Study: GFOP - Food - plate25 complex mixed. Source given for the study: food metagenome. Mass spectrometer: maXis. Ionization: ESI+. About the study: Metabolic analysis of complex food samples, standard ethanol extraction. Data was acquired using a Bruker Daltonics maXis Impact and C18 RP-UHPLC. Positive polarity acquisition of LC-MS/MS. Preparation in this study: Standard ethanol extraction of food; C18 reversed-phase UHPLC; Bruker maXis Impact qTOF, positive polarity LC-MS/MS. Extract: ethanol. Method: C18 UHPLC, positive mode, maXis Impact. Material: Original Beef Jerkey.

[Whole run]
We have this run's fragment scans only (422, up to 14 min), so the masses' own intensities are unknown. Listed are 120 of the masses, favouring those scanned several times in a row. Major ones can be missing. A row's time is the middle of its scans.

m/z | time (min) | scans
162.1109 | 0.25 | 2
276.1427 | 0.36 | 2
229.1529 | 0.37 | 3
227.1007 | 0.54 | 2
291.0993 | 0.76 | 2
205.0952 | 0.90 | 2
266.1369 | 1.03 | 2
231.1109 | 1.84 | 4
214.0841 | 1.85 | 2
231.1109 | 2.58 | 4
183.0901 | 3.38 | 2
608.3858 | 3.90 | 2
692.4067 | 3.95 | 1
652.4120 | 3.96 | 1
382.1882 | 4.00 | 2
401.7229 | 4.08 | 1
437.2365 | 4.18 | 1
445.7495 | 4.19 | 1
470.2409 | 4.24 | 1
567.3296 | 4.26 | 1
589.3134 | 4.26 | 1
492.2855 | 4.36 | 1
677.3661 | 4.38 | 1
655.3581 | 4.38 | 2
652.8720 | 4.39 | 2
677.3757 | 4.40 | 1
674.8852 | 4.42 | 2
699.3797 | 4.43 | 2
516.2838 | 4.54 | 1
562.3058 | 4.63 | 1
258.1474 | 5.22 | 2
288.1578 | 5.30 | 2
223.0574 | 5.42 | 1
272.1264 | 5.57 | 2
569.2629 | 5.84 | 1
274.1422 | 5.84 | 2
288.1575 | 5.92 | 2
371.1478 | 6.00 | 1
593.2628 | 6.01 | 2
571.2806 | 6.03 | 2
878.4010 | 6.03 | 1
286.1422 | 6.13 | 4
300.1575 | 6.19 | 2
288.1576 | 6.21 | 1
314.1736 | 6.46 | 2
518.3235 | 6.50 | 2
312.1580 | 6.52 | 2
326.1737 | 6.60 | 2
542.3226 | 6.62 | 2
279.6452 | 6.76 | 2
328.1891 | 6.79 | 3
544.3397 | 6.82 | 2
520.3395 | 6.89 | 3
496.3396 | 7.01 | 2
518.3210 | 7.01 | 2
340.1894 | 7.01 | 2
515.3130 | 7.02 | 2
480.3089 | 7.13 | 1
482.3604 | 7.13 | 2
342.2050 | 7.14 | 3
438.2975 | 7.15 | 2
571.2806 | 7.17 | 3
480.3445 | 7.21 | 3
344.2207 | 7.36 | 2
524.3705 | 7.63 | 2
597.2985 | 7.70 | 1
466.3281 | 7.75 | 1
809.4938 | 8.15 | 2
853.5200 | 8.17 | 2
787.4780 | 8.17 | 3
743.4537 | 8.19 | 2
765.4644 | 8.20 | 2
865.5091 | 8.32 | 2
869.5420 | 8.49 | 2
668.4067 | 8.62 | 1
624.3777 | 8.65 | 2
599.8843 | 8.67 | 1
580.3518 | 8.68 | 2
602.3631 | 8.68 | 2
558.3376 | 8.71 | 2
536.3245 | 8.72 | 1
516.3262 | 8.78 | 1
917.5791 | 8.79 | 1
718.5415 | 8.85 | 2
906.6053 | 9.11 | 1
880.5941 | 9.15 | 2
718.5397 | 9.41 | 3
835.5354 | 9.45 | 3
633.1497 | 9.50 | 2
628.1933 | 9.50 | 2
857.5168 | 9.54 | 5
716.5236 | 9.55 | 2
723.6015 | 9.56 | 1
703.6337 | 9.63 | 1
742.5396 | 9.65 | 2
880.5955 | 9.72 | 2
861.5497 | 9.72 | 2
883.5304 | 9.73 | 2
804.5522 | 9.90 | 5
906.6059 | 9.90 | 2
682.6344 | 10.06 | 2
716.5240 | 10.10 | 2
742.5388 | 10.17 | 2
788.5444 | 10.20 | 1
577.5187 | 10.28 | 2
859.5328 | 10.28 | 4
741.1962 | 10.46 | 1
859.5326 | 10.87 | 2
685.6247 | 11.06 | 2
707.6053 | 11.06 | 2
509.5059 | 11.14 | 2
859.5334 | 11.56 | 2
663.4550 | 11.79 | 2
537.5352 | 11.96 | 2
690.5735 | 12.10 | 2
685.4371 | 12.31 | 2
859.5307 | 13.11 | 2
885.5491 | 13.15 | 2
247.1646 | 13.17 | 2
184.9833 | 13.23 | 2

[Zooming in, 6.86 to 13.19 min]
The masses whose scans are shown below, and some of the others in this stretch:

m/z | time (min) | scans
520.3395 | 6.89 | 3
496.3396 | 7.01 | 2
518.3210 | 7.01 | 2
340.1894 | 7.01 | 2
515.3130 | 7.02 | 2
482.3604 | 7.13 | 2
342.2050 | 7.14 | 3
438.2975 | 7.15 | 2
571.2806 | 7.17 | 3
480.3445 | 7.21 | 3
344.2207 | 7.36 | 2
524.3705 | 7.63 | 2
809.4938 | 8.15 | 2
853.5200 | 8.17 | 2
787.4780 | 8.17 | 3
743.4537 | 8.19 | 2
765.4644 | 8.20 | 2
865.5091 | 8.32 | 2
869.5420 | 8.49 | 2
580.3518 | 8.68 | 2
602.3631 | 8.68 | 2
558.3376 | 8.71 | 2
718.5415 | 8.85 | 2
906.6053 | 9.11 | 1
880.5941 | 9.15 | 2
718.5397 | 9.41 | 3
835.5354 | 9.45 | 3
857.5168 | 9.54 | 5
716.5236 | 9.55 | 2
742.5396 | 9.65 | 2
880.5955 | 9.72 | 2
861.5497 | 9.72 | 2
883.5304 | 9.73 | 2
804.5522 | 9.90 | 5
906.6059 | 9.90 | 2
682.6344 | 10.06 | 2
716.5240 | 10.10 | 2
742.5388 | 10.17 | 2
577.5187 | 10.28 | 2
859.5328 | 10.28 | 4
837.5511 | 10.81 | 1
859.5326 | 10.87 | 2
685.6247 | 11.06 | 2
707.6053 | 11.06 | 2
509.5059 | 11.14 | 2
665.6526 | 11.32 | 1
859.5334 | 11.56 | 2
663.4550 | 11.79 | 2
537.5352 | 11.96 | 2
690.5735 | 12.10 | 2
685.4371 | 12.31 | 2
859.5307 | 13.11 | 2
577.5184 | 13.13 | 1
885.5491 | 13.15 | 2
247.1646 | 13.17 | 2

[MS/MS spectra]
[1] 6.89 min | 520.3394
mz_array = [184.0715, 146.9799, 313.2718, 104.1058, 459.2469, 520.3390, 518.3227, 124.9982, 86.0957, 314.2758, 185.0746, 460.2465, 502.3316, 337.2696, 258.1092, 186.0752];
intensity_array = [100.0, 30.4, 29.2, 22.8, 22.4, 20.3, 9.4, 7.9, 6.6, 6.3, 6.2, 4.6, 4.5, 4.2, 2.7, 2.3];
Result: Tentatively the lipid LPC 18:2 (C26H50NO7P, [M+H]+).
Fragment ions: 86.0957 = C5H12N+; 104.1058 = C5H14NO+; 124.9982 = C2H6O4P+; 184.0715 = C5H15NO4P+; 313.2718 = C19H37O3+; 337.2696 = C21H37O3+; 520.3390 = C26H51NO7P+ (precursor)

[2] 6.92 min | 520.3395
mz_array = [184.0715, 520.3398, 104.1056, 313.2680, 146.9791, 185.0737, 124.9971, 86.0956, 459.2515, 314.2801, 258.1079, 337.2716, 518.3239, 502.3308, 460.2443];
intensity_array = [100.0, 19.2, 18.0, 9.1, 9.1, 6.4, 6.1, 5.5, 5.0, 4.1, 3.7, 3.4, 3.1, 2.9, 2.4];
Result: Tentatively the lipid LPC 18:2 (C26H50NO7P, [M+H]+).
Fragment ions: 86.0956 = C5H12N+; 104.1056 = C5H14NO+; 124.9971 = C2H6O4P+; 184.0715 = C5H15NO4P+; 313.2680 = C19H37O3+; 520.3398 = C26H51NO7P+ (precursor)

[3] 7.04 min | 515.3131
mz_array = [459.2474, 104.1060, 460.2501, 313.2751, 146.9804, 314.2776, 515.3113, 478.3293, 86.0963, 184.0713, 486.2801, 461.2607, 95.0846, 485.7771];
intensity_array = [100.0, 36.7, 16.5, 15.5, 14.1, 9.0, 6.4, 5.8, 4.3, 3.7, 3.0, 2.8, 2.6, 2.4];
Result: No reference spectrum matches. Formula: undetermined. Neutral losses: C4H8 to 459.2474. Low-mass fragments fit 104.1060 C5H14NO+. Often a marker: 104.1060 (choline); isomers are possible.

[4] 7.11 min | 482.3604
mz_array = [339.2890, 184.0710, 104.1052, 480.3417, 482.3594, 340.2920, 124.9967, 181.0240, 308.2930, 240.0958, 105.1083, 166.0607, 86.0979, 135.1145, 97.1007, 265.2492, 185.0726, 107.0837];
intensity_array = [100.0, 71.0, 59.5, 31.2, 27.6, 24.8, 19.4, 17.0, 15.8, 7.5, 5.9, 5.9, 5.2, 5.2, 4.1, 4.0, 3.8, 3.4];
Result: Likely the lipid LPC O-16:0 (C24H52NO6P, [M+H]+).
Fragment ions: 97.1007 = C7H13+; 104.1052 = C5H14NO+; 124.9967 = C2H6O4P+; 135.1145 = C10H15+; 166.0607 = C5H13NO3P+; 181.0240 = C5H10O5P+; 184.0710 = C5H15NO4P+; 240.0958 = C8H19NO5P+; 265.2492 = C18H33O+; 339.2890 = C21H39O3+; 482.3594 = C24H53NO6P+ (precursor)

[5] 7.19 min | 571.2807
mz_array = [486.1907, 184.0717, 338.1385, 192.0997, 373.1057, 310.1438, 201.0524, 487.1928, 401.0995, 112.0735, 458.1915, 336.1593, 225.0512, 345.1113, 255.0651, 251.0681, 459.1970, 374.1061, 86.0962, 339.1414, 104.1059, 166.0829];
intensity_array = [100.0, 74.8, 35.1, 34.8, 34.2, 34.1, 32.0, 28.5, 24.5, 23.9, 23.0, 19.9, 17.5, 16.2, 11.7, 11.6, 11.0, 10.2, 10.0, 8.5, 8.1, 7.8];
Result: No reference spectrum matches. Formula: undetermined. Low-mass fragments fit 104.1059 C5H14NO+, 86.0962 C5H12N+.

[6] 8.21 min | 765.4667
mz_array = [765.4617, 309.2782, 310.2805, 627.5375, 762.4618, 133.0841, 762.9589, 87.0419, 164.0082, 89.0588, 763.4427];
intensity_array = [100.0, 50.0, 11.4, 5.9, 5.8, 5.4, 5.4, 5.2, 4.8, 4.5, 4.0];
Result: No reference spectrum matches. Formula: undetermined. Low-mass fragments fit 89.0588 C4H9O2+, 87.0419 C4H7O2+.

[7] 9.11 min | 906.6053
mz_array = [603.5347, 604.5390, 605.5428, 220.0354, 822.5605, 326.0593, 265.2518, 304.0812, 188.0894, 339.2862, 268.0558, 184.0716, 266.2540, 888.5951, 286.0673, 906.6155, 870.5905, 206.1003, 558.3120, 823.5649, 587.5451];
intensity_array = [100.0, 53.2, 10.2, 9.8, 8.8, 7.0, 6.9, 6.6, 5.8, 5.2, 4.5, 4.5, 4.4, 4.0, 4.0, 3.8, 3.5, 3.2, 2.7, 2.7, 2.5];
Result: Tentatively CCCCCC=CCC=CCCCCCCCC(=O)OC(COC(=O)CCCCCCCCCCCCCCCCC)COP(=O)(O)OCCNCC1(O)OCC(O)C(O)C1O or a related isomer (C47H88NO13P, [M+H]+). Class: Glycerophospholipids.
Fragment ions: 188.0894 = C8H14NO4+; 265.2518 = C18H33O+; 339.2862 = C21H39O3+; 888.5951 = C47H87NO12P+ (H2O lost)
Possible structures for C47H88NO13P [M+H]+ (probability): 0.29 CCCCCC=CCC=CCCCCCCCC(=O)OC(COC(=O)CCCCCCCCCCCCCCCCC)COP(=O)(O)OCCNCC1(O)OCC(O)C(O)C1O; 0.71 none of these

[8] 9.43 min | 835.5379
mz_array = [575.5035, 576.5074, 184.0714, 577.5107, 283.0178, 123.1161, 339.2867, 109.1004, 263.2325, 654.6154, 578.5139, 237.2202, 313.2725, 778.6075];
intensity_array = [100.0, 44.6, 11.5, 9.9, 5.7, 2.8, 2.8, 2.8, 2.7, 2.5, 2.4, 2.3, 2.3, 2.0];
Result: Tentatively the lipid PI 34:2 (C43H79O13P, [M+H]+).

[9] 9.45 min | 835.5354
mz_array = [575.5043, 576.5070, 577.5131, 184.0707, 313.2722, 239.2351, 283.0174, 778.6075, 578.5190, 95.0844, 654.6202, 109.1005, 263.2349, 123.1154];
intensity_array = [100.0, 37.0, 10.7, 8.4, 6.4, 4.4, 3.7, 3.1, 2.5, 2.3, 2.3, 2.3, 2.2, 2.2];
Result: Tentatively the lipid PI 34:2 (C43H79O13P, [M+H]+).
Fragment ions: 239.2351 = C16H31O+; 313.2722 = C19H37O3+; 575.5043 = C34H72O4P+

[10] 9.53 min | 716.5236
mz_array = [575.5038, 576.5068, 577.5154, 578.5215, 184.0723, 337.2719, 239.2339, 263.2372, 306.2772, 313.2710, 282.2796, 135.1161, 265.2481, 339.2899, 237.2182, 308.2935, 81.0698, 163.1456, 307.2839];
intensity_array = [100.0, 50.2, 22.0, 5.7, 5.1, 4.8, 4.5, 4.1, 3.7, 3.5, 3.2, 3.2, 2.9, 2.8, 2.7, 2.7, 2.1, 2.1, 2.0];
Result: The ion is C39H75NO8P+.

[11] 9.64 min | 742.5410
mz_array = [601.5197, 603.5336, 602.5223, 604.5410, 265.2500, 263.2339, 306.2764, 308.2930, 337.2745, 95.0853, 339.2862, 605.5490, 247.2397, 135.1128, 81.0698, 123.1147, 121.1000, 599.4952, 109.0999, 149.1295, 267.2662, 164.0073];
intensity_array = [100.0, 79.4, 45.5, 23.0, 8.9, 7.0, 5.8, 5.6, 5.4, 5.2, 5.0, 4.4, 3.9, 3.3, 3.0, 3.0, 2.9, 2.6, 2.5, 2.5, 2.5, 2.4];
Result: The ion is C41H77NO8P+. Class: Glycerophospholipids.
Fragment ions: 95.0853 = C7H11+; 263.2339 = C18H31O+; 265.2500 = C18H33O+; 306.2764 = C20H36NO+; 308.2930 = C20H38NO+; 339.2862 = C21H39O3+; 603.5336 = C39H71O4+; 605.5490 = C39H73O4+

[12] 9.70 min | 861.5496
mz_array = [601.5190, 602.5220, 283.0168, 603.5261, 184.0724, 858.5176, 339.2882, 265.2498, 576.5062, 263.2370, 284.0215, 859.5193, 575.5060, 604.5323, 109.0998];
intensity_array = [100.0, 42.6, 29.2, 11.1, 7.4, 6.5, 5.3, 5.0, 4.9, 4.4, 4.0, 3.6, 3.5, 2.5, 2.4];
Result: Ion C45H82O13P+, likely [M+H]+ of C45H81O13P; structure open.
Fragment ions: 263.2370 = C18H31O+; 265.2498 = C18H33O+; 283.0168 = C8H12O9P+; 339.2882 = C21H39O3+

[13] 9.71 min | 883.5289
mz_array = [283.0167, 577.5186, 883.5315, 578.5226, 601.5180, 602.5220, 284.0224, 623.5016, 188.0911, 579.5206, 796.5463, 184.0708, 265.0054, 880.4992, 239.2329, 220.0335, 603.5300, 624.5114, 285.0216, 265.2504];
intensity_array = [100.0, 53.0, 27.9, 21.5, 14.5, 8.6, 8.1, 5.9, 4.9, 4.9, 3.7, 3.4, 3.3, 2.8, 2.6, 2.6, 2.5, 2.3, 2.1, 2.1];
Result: Elutes with scan 12, and together they fit one molecule, C45H81O13P, as [M+H]+ there and [M+Na]+ here. The ion is then C45H81NaO13P+.
Fragment ions: 577.5186 = C37H69O4+; 601.5180 = C39H69O4+; 883.5315 = C45H81NaO13P+ (precursor)

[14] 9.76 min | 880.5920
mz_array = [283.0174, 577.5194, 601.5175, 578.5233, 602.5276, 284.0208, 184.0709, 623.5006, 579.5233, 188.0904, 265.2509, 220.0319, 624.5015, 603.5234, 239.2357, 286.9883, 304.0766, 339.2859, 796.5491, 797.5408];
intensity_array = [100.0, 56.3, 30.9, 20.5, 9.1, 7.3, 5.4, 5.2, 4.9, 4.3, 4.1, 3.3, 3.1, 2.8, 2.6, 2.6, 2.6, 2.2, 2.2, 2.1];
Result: Ion formula probably C45H87NO13P+. Another ion of the same compound would help confirm this.
Fragment ions: 184.0709 = C5H15NO4P+; 188.0904 = C8H14NO4+; 265.2509 = C18H33O+; 601.5175 = C39H69O4+

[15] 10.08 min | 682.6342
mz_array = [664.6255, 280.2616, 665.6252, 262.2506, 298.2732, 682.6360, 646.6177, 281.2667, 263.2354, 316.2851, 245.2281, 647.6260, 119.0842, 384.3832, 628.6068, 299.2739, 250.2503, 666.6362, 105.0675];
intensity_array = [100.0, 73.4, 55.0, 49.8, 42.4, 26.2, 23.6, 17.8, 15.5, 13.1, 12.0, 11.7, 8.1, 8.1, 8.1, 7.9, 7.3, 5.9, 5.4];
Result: The ion is C42H84NO5+. Class: Sphingolipids.
Fragment ions: 105.0675 = C8H9+; 119.0842 = C9H11+; 250.2503 = C17H32N+; 262.2506 = C18H32N+; 263.2354 = C18H31O+; 280.2616 = C18H34NO+; 298.2732 = C18H36NO2+; 316.2851 = C18H38NO3+; 384.3832 = C24H50NO2+

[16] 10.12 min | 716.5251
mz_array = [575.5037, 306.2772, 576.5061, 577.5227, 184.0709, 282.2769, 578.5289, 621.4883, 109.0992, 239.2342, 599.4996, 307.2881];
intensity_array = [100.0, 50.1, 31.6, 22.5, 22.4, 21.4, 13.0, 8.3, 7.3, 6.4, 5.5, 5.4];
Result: Ion formula probably C39H75NO8P+. This scan alone may not settle the call.

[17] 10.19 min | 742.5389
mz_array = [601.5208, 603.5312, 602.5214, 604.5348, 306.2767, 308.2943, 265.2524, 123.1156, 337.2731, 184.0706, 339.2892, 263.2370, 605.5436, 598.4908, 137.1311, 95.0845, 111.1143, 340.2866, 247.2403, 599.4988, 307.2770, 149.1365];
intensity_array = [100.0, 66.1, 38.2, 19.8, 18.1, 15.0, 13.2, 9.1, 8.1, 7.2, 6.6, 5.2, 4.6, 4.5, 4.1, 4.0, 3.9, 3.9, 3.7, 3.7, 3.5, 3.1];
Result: The ion is C41H77NO8P+. Class: Glycerophospholipids.
Fragment ions: 95.0845 = C7H11+; 123.1156 = C9H15+; 137.1311 = C10H17+; 184.0706 = C5H15NO4P+; 263.2370 = C18H31O+; 265.2524 = C18H33O+; 306.2767 = C20H36NO+; 308.2943 = C20H38NO+; 603.5312 = C39H71O4+; 605.5436 = C39H73O4+

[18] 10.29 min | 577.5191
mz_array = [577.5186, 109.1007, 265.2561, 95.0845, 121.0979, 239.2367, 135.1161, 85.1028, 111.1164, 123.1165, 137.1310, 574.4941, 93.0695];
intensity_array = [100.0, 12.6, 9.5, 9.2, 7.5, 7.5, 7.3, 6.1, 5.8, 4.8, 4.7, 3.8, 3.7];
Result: Ion C37H69O4+, likely [M+H-H2O]+ of C37H70O5; structure open. Class: Glycerolipids.
Fragment ions: 93.0695 = C7H9+; 95.0845 = C7H11+; 109.1007 = C8H13+; 111.1164 = C8H15+; 123.1165 = C9H15+; 135.1161 = C10H15+; 137.1310 = C10H17+; 239.2367 = C16H31O+; 577.5186 = C37H69O4+ (precursor)

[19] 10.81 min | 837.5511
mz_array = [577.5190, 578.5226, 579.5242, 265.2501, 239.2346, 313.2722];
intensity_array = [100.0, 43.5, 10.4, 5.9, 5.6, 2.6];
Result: Ion C43H82O13P+, likely [M+H]+ of C43H81O13P; structure open. Class: Glycerophospholipids.
Fragment ions: 239.2346 = C16H31O+; 265.2501 = C18H33O+

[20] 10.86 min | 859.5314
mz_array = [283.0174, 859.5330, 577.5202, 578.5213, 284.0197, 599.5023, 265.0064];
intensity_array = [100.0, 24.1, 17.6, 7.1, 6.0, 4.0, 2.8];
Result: Elutes with scan 19, and together they fit one molecule, C43H81O13P, as [M+H]+ there and [M+Na]+ here. The ion is then C43H81NaO13P+.

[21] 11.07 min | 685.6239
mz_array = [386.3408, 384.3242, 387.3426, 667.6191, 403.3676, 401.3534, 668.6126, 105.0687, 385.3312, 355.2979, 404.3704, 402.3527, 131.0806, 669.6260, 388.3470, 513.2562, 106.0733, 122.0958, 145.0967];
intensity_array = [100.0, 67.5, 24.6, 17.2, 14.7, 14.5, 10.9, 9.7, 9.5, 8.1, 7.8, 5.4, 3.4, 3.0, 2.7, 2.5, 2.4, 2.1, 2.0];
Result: Ion formula probably C44H81N2O3+.
Fragment ions: 105.0687 = C8H9+; 355.2979 = C25H39O+; 384.3242 = C26H42NO+; 386.3408 = C26H44NO+; 403.3676 = C26H47N2O+
Possible structures for C44H80N2O3 [M+H]+ (probability): 0.26 CCCCCCCCCCCCCCCCCC(=O)NCc1cccc(CNC(=O)CCCCCCCCCCC(O)CCCCCC)c1; 0.74 none of these

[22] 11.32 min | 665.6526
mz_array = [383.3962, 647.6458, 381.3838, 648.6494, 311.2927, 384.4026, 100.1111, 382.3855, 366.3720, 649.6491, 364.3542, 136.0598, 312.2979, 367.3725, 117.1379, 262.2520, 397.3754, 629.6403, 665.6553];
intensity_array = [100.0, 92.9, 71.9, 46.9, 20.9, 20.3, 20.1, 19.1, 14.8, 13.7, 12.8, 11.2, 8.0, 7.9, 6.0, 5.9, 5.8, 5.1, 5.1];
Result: Ion C42H85N2O3+, likely [M+H]+ of C42H84N2O3; structure open. Class: Fatty Acyls.
Fragment ions: 100.1111 = C6H14N+; 117.1379 = C6H17N2+; 262.2520 = C18H32N+; 311.2927 = C20H39O2+; 364.3542 = C24H46NO+; 366.3720 = C24H48NO+; 381.3838 = C24H49N2O+; 383.3962 = C24H51N2O+; 397.3754 = C24H49N2O2+; 647.6458 = C42H83N2O2+ (H2O lost); 665.6553 = C42H85N2O3+ (precursor)
Possible structures for C42H84N2O3 [M+H]+ (probability): 0.19 CCCCCCCCCCCCCCCCCC(=O)NCCCCCCNC(=O)CCCCCCCCCCC(O)CCCCCC (in silico); 0.81 none of these

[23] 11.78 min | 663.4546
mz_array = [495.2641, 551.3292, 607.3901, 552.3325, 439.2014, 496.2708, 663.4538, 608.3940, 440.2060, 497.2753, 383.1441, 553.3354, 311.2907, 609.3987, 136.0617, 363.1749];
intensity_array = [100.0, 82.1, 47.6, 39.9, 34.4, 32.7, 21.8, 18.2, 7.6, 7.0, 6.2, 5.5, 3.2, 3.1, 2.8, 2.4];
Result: Ion formula probably C42H64O4P+. Another ion of the same compound would help confirm this.
Fragment ions: 439.2014 = C26H32O4P+; 495.2641 = C30H40O4P+; 551.3292 = C34H48O4P+; 607.3901 = C38H56O4P+ (C4H8 lost); 663.4538 = C42H64O4P+ (precursor)

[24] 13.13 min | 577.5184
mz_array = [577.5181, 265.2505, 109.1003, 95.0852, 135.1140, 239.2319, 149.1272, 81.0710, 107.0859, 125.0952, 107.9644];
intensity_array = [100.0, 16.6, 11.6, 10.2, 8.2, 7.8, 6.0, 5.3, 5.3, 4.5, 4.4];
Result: Ion C37H69O4+, likely [M+H-H2O]+ of C37H70O5; structure open. Class: Glycerolipids.
Fragment ions: 95.0852 = C7H11+; 107.0859 = C8H11+; 109.1003 = C8H13+; 125.0952 = C8H13O+; 135.1140 = C10H15+; 239.2319 = C16H31O+; 265.2505 = C18H33O+; 577.5181 = C37H69O4+ (precursor)

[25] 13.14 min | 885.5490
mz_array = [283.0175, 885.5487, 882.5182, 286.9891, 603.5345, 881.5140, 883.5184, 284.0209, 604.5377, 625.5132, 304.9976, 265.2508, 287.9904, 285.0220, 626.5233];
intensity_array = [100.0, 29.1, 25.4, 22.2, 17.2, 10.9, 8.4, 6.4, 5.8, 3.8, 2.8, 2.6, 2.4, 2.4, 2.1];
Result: Ion C45H83NaO13P+, likely [M+Na]+ of C45H83O13P; structure open. Class: Glycerophospholipids.

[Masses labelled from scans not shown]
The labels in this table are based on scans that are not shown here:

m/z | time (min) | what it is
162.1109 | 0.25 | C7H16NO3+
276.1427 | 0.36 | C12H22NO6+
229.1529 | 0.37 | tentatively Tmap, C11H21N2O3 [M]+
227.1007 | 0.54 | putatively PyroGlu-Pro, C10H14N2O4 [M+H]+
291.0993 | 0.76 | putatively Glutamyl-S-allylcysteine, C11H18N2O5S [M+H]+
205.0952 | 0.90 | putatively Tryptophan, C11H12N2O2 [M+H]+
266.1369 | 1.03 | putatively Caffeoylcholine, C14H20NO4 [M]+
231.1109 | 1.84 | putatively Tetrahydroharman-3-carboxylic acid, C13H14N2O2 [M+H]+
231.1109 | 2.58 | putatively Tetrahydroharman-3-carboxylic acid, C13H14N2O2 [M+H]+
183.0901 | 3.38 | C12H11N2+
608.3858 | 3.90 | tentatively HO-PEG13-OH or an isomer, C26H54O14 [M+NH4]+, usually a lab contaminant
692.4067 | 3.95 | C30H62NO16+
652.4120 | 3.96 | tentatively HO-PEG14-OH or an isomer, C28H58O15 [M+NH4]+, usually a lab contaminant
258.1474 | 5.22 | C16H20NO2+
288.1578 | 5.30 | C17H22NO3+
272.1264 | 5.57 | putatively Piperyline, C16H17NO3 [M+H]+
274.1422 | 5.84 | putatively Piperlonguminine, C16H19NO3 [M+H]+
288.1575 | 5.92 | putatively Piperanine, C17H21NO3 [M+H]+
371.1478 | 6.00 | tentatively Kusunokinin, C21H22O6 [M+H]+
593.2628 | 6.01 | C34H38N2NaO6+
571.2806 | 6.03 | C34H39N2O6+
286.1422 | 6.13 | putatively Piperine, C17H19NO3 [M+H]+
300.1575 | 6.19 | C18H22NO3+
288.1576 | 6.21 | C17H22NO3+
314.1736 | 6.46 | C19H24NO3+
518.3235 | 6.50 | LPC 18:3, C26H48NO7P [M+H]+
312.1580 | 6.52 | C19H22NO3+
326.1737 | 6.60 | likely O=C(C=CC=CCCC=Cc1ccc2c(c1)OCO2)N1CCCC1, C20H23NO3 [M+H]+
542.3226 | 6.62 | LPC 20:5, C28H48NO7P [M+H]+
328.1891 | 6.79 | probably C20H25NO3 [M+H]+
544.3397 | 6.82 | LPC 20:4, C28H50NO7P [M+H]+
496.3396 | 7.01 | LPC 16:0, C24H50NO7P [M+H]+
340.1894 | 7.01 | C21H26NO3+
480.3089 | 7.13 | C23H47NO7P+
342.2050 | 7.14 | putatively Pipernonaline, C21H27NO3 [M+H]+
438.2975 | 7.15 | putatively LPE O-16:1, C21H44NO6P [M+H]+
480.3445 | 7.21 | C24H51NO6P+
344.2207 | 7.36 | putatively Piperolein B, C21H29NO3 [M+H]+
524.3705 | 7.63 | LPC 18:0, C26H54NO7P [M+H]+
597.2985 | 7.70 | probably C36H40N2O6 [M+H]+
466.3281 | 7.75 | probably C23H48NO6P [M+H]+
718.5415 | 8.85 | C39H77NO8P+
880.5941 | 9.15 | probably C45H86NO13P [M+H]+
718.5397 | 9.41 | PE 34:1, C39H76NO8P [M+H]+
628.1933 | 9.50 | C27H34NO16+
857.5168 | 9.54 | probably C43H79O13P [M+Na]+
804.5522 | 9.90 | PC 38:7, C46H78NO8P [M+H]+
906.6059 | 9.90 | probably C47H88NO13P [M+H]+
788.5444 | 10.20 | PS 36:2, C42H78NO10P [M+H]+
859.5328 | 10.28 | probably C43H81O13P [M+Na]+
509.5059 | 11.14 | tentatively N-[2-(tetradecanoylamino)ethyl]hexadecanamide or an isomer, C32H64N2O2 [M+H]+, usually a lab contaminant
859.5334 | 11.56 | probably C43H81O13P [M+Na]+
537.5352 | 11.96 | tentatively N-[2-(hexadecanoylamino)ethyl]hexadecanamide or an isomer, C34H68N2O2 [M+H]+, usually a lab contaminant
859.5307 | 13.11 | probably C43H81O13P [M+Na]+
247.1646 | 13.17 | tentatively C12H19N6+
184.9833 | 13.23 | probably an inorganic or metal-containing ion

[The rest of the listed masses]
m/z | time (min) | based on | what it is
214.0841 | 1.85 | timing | probably [M+H-NH3]+ of the molecule that gives 231.1109 (putatively Tetrahydroharman-3-carboxylic acid)
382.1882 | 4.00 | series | likely a PEG-type polymer or detergent, one of a series 44.026 Da apart in neutral mass
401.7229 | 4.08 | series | likely a PEG-type polymer or detergent, one of a series 44.026 Da apart in neutral mass
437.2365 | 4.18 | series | likely a PEG-type polymer or detergent, one of a series 44.026 Da apart in neutral mass
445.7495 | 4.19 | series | likely a PEG-type polymer or detergent, one of a series 44.026 Da apart in neutral mass
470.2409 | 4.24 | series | likely a PEG-type polymer or detergent, one of a series 44.026 Da apart in neutral mass
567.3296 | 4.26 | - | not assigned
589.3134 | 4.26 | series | likely a PEG-type polymer or detergent, one of a series 44.026 Da apart in neutral mass
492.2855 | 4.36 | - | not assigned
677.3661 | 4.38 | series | likely a PEG-type polymer or detergent, one of a series 44.026 Da apart in neutral mass
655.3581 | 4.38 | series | likely a PEG-type polymer or detergent, one of a series 44.026 Da apart in neutral mass
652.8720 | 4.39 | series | likely a PEG-type polymer or detergent, one of a series 44.026 Da apart in neutral mass
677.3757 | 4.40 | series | likely a PEG-type polymer or detergent, one of a series 44.026 Da apart in neutral mass
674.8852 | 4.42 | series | likely a PEG-type polymer or detergent, one of a series 44.026 Da apart in neutral mass
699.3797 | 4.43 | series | likely a PEG-type polymer or detergent, one of a series 44.026 Da apart in neutral mass
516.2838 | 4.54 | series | likely a PEG-type polymer or detergent, one of a series 44.026 Da apart in neutral mass
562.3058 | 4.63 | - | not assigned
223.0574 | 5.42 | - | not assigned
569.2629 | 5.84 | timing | probably [2M+Na]+ of the molecule that gives 274.1422 (putatively Piperlonguminine)
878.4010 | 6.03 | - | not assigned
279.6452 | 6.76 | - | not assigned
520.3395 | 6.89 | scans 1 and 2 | tentatively LPC 18:2, C26H50NO7P [M+H]+
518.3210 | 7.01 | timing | probably [M+Na]+ of the molecule that gives 496.3396 (LPC 16:0)
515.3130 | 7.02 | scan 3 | not assigned
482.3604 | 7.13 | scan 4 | likely LPC O-16:0, C24H52NO6P [M+H]+
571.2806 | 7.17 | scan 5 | not assigned
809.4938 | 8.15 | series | likely a PEG-type polymer or detergent, one of a series 44.026 Da apart in neutral mass
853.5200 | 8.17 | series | likely a PEG-type polymer or detergent, one of a series 44.026 Da apart in neutral mass
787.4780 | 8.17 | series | likely a PEG-type polymer or detergent, one of a series 44.026 Da apart in neutral mass
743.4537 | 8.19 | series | likely a PEG-type polymer or detergent, one of a series 44.026 Da apart in neutral mass
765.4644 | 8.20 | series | likely a PEG-type polymer or detergent, one of a series 44.026 Da apart in neutral mass
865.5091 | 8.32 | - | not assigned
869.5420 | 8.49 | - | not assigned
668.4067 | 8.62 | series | likely a PEG-type polymer or detergent, one of a series 44.026 Da apart in neutral mass
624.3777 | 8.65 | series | likely a PEG-type polymer or detergent, one of a series 44.026 Da apart in neutral mass
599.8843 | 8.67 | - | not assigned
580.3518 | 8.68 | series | likely a PEG-type polymer or detergent, one of a series 44.026 Da apart in neutral mass
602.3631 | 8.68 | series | likely a PEG-type polymer or detergent, one of a series 44.026 Da apart in neutral mass
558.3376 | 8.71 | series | likely a PEG-type polymer or detergent, one of a series 44.026 Da apart in neutral mass
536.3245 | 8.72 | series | likely a PEG-type polymer or detergent, one of a series 44.026 Da apart in neutral mass
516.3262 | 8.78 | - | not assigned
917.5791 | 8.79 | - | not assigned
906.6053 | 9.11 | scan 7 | tentatively CCCCCC=CCC=CCCCCCCCC(=O)OC(COC(=O)CCCCCCCCCCCCCCCCC)COP(=O)(O)OCCNCC1(O)OCC(O)C(O)C1O or an isomer, C47H88NO13P [M+H]+
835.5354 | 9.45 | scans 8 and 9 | tentatively PI 34:2, C43H79O13P [M+H]+
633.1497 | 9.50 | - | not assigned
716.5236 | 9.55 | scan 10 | probably C39H75NO8P+
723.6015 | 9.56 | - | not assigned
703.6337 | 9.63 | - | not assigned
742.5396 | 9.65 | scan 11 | C41H77NO8P+
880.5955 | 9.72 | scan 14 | tentatively C45H87NO13P+
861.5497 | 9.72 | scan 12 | probably C45H81O13P [M+H]+
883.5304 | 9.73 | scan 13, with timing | probably [M+Na]+ of the molecule that gives 861.5497 (C45H81O13P)
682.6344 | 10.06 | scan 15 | C42H84NO5+
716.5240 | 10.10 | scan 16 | tentatively C39H75NO8P+
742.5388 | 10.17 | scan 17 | C41H77NO8P+
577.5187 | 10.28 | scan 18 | probably C37H70O5 [M+H-H2O]+
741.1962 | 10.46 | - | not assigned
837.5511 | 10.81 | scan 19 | probably C43H81O13P [M+H]+
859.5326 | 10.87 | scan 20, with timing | probably [M+Na]+ of the molecule that gives 837.5511 (C43H81O13P)
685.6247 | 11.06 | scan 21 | tentatively C44H81N2O3+
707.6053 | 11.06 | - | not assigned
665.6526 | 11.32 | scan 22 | probably C42H84N2O3 [M+H]+
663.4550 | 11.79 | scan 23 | tentatively C42H64O4P+
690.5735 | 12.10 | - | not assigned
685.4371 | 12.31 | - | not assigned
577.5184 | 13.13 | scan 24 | probably C37H70O5 [M+H-H2O]+
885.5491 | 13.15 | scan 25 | probably C45H83O13P [M+Na]+

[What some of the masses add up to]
- At 1.84 min, 2 masses probably come from one molecule, putatively Tetrahydroharman-3-carboxylic acid (C13H14N2O2): 231.1109 [M+H]+ and 214.0841 [M+H-NH3]+.
- At 5.84 min, 2 masses probably come from one molecule, putatively Piperlonguminine (C16H19NO3): 274.1422 [M+H]+ and 569.2629 [2M+Na]+.
- At 7.01 min, 2 masses probably come from one molecule, LPC 16:0 (C24H50NO7P): 496.3396 [M+H]+ and 518.3210 [M+Na]+.
- At 9.72 min, 2 masses probably come from one molecule, C45H81O13P: 861.5497 [M+H]+ and 883.5304 [M+Na]+.
- At 10.81 min, 2 masses probably come from one molecule, C43H81O13P: 837.5511 [M+H]+ and 859.5326 [M+Na]+.